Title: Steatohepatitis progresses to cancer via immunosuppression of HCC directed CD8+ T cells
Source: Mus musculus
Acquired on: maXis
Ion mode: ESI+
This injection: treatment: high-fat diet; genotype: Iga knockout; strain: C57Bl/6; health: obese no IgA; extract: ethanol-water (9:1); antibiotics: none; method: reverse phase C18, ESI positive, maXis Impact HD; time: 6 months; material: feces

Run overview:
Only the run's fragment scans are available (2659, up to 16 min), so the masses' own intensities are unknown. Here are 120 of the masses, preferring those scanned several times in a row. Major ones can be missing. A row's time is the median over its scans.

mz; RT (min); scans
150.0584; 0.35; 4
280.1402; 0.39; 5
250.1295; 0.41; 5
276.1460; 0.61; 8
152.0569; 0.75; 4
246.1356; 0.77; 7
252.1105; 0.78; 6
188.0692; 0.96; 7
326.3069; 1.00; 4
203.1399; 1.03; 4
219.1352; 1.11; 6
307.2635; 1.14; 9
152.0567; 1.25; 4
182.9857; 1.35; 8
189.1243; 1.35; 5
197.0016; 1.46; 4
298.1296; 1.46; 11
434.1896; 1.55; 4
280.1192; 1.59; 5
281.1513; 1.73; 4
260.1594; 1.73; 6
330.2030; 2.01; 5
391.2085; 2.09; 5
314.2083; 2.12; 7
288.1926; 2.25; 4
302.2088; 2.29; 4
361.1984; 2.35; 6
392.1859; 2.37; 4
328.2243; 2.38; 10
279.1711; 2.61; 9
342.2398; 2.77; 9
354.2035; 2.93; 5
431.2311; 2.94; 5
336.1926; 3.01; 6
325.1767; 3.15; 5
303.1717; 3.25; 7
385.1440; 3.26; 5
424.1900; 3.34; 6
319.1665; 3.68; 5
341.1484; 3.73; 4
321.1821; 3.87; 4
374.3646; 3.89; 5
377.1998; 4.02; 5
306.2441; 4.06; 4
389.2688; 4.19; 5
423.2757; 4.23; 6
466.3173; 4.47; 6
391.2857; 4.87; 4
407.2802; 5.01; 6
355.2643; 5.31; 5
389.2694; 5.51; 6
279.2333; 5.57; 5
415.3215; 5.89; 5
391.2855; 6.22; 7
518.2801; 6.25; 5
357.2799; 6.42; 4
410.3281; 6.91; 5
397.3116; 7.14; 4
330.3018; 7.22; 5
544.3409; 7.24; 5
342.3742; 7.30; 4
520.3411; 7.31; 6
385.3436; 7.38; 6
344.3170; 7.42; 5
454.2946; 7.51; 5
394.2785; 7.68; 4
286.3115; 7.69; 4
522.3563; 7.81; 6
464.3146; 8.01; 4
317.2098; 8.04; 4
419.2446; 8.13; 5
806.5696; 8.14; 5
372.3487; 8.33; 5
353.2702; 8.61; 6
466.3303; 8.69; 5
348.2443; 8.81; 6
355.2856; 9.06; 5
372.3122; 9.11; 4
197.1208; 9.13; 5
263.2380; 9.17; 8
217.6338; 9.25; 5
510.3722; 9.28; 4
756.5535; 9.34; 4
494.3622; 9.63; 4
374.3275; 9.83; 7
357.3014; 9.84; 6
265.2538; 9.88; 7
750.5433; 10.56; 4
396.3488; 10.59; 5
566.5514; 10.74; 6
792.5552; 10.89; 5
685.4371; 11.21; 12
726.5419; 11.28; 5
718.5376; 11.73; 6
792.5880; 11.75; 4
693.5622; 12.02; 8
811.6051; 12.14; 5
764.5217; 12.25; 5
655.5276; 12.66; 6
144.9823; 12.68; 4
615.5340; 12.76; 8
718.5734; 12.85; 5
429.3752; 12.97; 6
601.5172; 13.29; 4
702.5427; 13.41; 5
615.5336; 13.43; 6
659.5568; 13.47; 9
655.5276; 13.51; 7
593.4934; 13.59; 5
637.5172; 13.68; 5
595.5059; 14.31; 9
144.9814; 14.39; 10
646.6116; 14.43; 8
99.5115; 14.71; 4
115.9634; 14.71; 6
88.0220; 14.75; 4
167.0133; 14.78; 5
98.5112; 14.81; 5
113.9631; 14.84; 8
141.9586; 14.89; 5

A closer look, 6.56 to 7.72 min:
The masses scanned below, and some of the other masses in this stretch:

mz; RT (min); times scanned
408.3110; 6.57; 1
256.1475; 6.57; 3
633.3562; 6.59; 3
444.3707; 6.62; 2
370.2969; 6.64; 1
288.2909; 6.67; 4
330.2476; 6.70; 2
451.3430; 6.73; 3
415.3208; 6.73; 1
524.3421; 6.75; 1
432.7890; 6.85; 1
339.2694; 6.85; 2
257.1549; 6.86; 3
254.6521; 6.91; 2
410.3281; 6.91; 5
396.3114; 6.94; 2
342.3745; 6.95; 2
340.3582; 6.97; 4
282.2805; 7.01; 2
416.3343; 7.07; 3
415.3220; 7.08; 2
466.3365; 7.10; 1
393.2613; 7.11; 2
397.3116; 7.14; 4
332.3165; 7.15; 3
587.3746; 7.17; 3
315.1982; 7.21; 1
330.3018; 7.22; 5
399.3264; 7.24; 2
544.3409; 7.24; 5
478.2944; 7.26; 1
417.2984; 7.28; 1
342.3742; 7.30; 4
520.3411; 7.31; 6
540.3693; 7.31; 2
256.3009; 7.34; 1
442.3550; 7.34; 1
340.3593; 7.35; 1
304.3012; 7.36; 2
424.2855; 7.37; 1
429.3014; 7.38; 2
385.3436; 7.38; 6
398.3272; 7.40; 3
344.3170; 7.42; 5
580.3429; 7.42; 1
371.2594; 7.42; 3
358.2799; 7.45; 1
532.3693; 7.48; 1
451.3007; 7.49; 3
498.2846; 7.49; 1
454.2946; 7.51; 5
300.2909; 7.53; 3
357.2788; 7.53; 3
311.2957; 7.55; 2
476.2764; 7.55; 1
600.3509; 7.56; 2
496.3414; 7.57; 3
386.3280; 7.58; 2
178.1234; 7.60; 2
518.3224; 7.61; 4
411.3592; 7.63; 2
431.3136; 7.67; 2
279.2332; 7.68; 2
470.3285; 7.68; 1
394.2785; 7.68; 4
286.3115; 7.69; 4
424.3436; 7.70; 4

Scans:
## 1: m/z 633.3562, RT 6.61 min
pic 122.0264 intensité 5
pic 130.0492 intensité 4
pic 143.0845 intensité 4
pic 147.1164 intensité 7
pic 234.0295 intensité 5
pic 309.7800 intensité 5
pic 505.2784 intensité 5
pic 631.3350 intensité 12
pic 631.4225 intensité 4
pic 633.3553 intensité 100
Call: Low-mass fragments fit 147.1164 C11H15+, 130.0492 C5H8NO3+. No formula scored well. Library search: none.

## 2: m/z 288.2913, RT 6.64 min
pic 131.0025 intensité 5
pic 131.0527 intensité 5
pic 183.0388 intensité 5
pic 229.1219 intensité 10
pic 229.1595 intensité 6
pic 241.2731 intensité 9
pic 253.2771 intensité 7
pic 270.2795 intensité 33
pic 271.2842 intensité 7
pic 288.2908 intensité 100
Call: Ion formula probably C17H38NO2+.

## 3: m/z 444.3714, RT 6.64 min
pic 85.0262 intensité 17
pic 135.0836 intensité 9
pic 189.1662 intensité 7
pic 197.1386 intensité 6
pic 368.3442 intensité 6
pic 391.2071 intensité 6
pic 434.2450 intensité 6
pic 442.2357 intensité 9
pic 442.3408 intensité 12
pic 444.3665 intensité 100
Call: Ion formula probably C25H50NO5+. This scan alone may not settle the call.

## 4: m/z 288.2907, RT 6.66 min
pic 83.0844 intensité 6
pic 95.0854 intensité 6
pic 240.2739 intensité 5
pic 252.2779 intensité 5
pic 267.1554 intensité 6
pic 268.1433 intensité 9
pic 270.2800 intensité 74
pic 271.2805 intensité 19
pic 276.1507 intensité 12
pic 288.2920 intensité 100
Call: Precursor loses H2O to 270.2800. Ranked ion formulas (unconfirmed): C17H38NO2+, score 0.55. Top candidate: [M+H]+ of C17H37NO2. Assuming C17H38NO2+: peaks explained: 270.2800 C17H36NO+, 95.0854 C7H11+. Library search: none.

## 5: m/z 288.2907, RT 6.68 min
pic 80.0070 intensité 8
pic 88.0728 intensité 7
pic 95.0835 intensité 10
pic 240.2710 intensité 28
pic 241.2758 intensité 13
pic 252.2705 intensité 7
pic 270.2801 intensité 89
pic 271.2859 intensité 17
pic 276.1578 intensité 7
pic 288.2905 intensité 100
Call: Ion formula C17H38NO2+; adduct and structure open. Confidence 0.98.
Annotated peaks: 270.2801 = C17H36NO+ (H2O lost); 288.2905 = C17H38NO2+ (precursor)

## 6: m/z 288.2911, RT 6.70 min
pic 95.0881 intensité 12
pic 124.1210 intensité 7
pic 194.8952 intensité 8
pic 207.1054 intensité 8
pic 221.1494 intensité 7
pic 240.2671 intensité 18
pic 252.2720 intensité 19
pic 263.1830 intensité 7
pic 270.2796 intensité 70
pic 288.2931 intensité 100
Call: Precursor loses H2O to 270.2796. Ranked ion formulas (unconfirmed): C17H38NO2+, score 0.25. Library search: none.

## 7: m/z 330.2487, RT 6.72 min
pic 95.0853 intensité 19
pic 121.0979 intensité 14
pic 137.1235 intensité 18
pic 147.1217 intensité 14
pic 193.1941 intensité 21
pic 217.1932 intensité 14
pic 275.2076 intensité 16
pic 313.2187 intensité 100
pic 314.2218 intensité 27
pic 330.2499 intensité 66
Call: Low-mass fragments fit 95.0853 C7H11+. No formula scored well. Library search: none.

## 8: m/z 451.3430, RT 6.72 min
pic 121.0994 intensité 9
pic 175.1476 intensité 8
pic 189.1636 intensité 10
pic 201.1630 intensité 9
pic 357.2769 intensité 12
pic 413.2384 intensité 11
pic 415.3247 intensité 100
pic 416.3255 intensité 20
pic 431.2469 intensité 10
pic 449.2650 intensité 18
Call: Ion formula probably C27H47O5+. This scan alone may not settle the call.

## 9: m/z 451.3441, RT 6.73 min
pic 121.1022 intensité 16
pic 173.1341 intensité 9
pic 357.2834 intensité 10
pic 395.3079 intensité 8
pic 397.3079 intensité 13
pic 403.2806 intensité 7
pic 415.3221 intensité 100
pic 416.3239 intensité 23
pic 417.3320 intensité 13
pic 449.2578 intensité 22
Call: Likely formula C27H46O5 ([M+H]+, ion C27H47O5+). Confidence 0.71.
Annotated peaks: 397.3079 = C27H41O2+ (3 H2O lost); 415.3221 = C27H43O3+ (2 H2O lost)

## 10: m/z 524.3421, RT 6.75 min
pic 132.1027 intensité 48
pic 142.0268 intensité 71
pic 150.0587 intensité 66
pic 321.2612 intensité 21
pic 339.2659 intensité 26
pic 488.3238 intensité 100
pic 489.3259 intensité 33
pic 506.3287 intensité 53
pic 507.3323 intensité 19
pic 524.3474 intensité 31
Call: Ion formula C29H50NO5S+; adduct and structure open. Confidence 0.98.
Annotated peaks: 132.1027 = C6H14NO2+; 142.0268 = C6H6O4+•; 150.0587 = C5H12NO2S+; 321.2612 = C21H37S+; 506.3287 = C29H48NO4S+ (H2O lost)

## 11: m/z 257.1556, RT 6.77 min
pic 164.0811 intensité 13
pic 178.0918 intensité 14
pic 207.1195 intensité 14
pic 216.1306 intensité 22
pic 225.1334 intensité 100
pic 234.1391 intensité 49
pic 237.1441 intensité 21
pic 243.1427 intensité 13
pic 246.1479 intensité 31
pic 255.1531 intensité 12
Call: No formula scored well. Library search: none.

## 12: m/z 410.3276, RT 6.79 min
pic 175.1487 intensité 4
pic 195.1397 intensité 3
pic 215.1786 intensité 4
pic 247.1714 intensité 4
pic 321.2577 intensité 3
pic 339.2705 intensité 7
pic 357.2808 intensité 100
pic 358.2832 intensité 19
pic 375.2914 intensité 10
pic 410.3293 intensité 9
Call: Ion formula C24H44NO4+; adduct and structure open. This scan alone may not settle the call.

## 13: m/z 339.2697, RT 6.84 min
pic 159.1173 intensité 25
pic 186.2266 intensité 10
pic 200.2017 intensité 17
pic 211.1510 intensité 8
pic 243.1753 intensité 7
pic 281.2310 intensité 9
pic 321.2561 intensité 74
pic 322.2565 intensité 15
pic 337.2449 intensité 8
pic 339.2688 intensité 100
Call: Ion formula probably C24H35O+. Confidence 0.61.
Annotated peaks: 159.1173 = C12H15+; 243.1753 = C17H23O+ (C7H12 lost); 321.2561 = C24H33+ (H2O lost); 339.2688 = C24H35O+ (precursor)

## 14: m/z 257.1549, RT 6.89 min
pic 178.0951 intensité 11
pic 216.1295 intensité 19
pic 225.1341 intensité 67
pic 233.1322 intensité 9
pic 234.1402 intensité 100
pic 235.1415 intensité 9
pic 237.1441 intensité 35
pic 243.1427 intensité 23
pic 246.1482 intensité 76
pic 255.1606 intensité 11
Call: No formula scored well. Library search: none.

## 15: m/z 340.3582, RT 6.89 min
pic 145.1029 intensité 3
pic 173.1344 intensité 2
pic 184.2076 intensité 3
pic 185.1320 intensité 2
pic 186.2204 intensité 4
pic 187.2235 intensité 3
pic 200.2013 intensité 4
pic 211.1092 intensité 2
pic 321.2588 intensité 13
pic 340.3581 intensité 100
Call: Ion formula probably C22H46NO+.

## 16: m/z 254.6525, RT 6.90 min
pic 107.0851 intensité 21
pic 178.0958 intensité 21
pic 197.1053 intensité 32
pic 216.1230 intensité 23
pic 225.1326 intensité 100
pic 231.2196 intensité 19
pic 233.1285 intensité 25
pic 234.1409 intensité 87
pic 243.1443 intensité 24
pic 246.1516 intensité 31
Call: No formula scored well. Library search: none.

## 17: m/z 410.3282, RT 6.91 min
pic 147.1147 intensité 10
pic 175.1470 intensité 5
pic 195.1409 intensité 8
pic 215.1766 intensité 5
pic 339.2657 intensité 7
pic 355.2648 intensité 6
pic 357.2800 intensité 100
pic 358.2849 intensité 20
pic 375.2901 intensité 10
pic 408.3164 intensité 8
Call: [M+NH4]+ of C24H40O4; a weak lead is ChenoDeoxyCholic acid, CC(CCC(=O)O)C1CCC2C3C(O)CC4CC(O)CCC4(C)C3CCC12C or something close to it. Confidence 0.52. Likely class: Steroids and steroid derivatives. This scan alone may not settle the call.
Chance of each structure for C24H40O4 [M+NH4]+: ChenoDeoxyCholic acid, CC(CCC(=O)O)C1CCC2C3C(O)CC4CC(O)CCC4(C)C3CCC12C: 0.06; Hyodeoxycholic acid, CC(CCC(=O)O)C1CCC2C3CC(O)C4CC(O)CCC4(C)C3CCC12C: 0.05; Deoxycholic acid, CC(CCC(=O)O)C1CCC2C3CCC4CC(O)CCC4(C)C3CC(O)C12C: 0.03; something else: 0.86
Annotated peaks: 357.2800 = C24H37O2+ (2 H2O + NH3 lost); 375.2901 = C24H39O3+ (H2O + NH3 lost)

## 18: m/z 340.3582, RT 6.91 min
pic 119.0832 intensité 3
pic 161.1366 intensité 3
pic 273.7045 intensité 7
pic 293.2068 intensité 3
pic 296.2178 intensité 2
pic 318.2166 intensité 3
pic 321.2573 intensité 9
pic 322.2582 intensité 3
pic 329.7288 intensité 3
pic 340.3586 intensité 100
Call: Ion formula probably C22H46NO+. This scan alone may not settle the call.

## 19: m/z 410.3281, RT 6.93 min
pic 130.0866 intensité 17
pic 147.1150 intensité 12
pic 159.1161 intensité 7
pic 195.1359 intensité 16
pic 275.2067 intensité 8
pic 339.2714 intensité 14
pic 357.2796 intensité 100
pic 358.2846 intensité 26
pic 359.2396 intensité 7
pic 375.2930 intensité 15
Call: Ion formula C24H44NO4+; adduct and structure open. Confidence 1.00. Likely class: Steroids and steroid derivatives.
Chance of each structure for C24H40O4 [M+NH4]+: Hyodeoxycholic acid, CC(CCC(=O)O)C1CCC2C3CC(O)C4CC(O)CCC4(C)C3CCC12C: 0.07; ChenoDeoxyCholic acid, CC(CCC(=O)O)C1CCC2C3C(O)CC4CC(O)CCC4(C)C3CCC12C: 0.05; Deoxycholic acid, CC(CCC(=O)O)C1CCC2C3CCC4CC(O)CCC4(C)C3CC(O)C12C: 0.04; something else: 0.84
Annotated peaks: 159.1161 = C12H15+; 357.2796 = C24H37O2+ (2 H2O + NH3 lost)

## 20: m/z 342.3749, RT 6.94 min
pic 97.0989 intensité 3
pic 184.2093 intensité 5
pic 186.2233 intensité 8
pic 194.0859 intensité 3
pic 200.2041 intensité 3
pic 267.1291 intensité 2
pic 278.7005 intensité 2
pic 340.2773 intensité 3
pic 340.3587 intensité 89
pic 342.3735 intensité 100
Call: Ion formula probably C22H48NO+.

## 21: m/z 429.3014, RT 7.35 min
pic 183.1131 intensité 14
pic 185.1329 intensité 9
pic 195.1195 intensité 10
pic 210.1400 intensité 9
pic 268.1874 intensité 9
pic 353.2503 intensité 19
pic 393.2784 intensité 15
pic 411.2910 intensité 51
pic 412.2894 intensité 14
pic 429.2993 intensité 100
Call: Ion formula C27H41O4+; adduct and structure open. Confidence 0.95.
Annotated peaks: 185.1329 = C14H17+; 210.1400 = C16H18+•; 393.2784 = C27H37O2+ (2 H2O lost); 411.2910 = C27H39O3+ (H2O lost); 429.2993 = C27H41O4+ (precursor)

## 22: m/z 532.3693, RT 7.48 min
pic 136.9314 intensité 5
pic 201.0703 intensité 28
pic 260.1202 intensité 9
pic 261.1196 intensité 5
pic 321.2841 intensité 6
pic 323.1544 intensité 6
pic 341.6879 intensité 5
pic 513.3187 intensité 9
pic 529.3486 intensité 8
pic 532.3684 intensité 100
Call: No formula scored well. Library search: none.

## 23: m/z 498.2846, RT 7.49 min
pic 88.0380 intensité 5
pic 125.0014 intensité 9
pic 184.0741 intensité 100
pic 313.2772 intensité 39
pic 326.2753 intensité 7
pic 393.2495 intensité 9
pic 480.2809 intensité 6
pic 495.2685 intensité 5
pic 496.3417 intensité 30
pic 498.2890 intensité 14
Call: A weak lead: LPS 16:0, C22H44NO9P, [M+H]+. This scan alone may not settle the call. Confidence 0.61.
Annotated peaks: 184.0741 = C5H15NO4P+

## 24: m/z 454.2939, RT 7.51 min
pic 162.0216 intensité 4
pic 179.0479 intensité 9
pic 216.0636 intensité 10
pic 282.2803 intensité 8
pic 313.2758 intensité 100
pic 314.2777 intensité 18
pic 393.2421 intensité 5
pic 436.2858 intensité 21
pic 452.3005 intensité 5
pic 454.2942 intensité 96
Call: LPE 16:0, C21H44NO7P, [M+H]+; lysophosphatidylethanolamine by its class-specific fragments.
Annotated peaks: 216.0636 = C5H15NO6P+; 282.2803 = C18H36NO+; 454.2942 = C21H45NO7P+ (precursor)

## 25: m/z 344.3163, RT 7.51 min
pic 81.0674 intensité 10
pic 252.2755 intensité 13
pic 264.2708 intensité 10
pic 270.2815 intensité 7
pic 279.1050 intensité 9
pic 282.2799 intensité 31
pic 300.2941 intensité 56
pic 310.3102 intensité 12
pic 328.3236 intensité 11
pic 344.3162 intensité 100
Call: Ion formula probably C20H42NO3+.

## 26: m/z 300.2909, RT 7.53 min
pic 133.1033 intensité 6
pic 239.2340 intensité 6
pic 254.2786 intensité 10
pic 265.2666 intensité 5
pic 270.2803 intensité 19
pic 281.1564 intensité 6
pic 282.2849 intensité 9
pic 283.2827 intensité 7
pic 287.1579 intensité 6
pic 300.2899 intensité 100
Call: Ion formula C18H38NO2+; adduct and structure open.

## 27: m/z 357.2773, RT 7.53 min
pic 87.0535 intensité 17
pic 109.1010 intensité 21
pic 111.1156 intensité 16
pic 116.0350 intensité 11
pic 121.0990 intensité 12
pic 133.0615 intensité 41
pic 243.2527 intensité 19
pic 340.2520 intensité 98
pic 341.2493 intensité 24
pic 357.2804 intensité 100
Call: Low-mass fragments fit 109.1010 C8H13+. No formula scored well. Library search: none.

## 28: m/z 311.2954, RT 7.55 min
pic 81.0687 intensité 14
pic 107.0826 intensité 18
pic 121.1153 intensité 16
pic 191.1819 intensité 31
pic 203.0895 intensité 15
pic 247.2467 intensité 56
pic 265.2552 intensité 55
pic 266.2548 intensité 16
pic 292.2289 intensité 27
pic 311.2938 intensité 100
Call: Ion formula probably C20H39O2+. Much of the strong signal is not assigned to this ion.

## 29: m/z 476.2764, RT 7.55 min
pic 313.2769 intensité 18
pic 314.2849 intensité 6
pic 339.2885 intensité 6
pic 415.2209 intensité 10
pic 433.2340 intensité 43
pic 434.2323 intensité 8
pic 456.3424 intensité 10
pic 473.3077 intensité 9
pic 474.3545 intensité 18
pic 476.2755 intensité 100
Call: Comes out with scan 24, and together they fit one molecule, C21H44NO7P, as [M+H]+ there and [M+Na]+ here. A weak lead: LPE 16:0, C21H44NO7P, [M+Na]+.

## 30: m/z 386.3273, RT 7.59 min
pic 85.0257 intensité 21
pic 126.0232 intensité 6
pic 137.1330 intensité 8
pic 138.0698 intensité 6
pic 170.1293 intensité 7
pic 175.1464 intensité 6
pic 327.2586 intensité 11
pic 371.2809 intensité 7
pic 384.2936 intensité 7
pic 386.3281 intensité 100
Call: Ion formula probably C22H44NO4+.

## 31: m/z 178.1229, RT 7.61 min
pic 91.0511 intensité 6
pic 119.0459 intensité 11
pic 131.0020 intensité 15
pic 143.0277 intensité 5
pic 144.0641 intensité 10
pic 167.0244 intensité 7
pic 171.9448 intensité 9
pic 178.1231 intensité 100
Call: Ion formula probably C11H16NO+.

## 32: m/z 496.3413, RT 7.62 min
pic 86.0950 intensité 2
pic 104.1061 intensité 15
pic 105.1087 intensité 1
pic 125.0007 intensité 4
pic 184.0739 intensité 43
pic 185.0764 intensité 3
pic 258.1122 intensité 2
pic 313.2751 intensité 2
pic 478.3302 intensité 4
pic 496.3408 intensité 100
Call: Lipid: LPC 16:0 (C24H50NO7P, [M+H]+).
Annotated peaks: 104.1061 = C5H14NO+; 125.0007 = C2H6O4P+; 184.0739 = C5H15NO4P+; 313.2751 = C19H37O3+; 478.3302 = C24H49NO6P+ (H2O lost); 496.3408 = C24H51NO7P+ (precursor)

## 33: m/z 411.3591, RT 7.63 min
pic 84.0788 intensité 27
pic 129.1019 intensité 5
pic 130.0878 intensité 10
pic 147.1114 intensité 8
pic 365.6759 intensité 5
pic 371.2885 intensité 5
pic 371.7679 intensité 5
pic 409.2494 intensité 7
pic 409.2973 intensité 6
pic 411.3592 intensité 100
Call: Ion formula C24H47N2O3+; adduct and structure open. This scan alone may not settle the call.

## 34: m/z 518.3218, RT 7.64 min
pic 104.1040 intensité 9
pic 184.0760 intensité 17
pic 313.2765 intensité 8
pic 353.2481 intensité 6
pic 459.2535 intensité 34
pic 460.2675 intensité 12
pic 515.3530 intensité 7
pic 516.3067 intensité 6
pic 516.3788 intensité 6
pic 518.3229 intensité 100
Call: Elutes with scan 32, and together they fit one molecule, C24H50NO7P, as [M+H]+ there and [M+Na]+ here. That would make the ion C24H50NNaO7P+.

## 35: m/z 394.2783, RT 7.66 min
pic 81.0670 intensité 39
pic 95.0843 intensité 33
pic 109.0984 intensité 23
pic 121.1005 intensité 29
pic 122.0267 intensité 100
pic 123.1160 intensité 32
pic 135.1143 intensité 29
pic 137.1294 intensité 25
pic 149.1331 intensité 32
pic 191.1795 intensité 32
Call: Ion formula C23H40NO2S+; adduct and structure open. This scan alone may not settle the call.

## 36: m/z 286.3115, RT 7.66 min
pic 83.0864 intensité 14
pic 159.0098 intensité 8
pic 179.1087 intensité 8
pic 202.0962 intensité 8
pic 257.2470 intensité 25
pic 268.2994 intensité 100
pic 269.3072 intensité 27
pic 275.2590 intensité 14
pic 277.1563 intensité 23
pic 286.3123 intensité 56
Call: Precursor loses H2O to 268.2994. Ranked ion formulas (unconfirmed): C18H40NO+, score 0.55. Top candidate: [M+H]+ of C18H39NO. Assuming C18H40NO+: fragment formulas: 268.2994 C18H38N+, 83.0864 C6H11+. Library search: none.

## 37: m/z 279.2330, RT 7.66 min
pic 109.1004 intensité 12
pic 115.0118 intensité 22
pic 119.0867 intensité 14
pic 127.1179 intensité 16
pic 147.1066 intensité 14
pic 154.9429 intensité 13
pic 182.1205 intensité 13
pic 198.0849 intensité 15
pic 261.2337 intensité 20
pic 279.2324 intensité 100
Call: Ion formula probably C18H31O2+. Much of the strong signal is not assigned to this ion.

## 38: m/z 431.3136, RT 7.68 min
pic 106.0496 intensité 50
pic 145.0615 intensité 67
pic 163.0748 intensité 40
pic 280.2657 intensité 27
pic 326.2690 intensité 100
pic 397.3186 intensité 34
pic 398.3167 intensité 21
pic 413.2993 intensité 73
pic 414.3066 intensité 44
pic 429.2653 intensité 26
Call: Ion formula probably C22H43N2O6+. This scan alone may not settle the call. Confidence 0.73.
Annotated peaks: 106.0496 = C3H8NO3+; 145.0615 = C5H9N2O3+; 163.0748 = C10H11O2+; 326.2690 = C19H36NO3+; 413.2993 = C22H41N2O5+ (H2O lost)

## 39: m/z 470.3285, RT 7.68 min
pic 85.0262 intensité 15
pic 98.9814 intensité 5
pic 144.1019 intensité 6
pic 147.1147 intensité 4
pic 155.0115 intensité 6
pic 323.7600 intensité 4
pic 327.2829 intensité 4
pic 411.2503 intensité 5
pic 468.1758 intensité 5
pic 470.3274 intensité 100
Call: Low-mass fragments fit 144.1019 C7H14NO2+. No formula scored well. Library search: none.

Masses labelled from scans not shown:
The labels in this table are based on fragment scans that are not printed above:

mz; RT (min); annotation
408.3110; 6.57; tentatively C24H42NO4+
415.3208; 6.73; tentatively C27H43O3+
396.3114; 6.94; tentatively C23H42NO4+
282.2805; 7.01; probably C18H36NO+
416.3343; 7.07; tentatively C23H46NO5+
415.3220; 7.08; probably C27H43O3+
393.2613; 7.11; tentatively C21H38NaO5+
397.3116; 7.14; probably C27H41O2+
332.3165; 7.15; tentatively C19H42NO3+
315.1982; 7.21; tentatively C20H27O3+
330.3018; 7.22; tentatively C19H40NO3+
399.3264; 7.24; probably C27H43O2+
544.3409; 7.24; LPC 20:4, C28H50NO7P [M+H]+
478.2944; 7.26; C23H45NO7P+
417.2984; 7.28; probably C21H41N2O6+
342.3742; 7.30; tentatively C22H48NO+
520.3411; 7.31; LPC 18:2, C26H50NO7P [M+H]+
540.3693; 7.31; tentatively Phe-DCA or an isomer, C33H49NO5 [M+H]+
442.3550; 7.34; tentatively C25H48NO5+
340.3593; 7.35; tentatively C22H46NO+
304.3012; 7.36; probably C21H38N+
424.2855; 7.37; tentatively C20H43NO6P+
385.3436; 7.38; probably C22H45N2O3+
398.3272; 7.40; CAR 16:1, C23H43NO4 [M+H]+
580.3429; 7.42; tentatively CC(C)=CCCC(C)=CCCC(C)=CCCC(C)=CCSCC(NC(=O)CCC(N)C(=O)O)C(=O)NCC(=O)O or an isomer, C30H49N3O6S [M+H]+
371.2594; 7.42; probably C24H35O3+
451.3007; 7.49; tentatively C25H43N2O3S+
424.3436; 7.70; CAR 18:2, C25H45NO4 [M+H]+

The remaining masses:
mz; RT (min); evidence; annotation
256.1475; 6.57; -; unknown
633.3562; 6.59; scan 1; unknown
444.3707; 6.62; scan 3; tentatively C25H50NO5+
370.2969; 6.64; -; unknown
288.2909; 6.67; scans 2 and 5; tentatively C17H38NO2+
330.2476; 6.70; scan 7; unknown
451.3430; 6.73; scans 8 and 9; probably C27H46O5 [M+H]+
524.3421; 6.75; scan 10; C29H50NO5S+
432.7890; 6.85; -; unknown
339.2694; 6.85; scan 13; tentatively C24H35O+
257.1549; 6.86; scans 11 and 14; unknown
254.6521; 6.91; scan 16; unknown
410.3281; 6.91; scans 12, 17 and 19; tentatively ChenoDeoxyCholic acid or an isomer, C24H40O4 [M+NH4]+
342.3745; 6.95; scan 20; tentatively C22H48NO+
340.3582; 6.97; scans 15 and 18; tentatively C22H46NO+
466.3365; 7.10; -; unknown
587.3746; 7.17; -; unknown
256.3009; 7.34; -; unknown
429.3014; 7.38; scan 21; C27H41O4+
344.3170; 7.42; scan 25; tentatively C20H42NO3+
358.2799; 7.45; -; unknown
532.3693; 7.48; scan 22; unknown
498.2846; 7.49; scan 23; tentatively LPS 16:0, C22H44NO9P [M+H]+
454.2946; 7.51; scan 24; LPE 16:0, C21H44NO7P [M+H]+
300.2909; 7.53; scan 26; probably C18H38NO2+
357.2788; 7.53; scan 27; unknown
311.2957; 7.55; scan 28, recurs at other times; tentatively C20H39O2+ (the spectrum may be mixed) (perhaps background, or a peak's tail)
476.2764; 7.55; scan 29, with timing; probably [M+Na]+ of the molecule that gives 454.2946 (LPE 16:0)
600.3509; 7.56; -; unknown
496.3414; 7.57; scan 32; LPC 16:0, C24H50NO7P [M+H]+
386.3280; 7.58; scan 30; tentatively C22H44NO4+
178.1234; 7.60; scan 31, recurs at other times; tentatively C11H16NO+ (perhaps background, or a peak's tail)
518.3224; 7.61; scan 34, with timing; probably [M+Na]+ of the molecule that gives 496.3414 (LPC 16:0)
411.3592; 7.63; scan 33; probably C24H47N2O3+
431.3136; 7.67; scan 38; tentatively C22H43N2O6+
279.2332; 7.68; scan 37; tentatively C18H31O2+ (the spectrum may be mixed)
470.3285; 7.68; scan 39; unknown
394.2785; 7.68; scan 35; probably C23H40NO2S+
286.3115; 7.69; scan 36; unknown

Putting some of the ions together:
- At 7.51 min, 2 masses probably come from one molecule, LPE 16:0 (C21H44NO7P): 454.2946 [M+H]+ and 476.2764 [M+Na]+.
- At 7.57 min, 2 masses probably come from one molecule, LPC 16:0 (C24H50NO7P): 496.3414 [M+H]+ and 518.3224 [M+Na]+.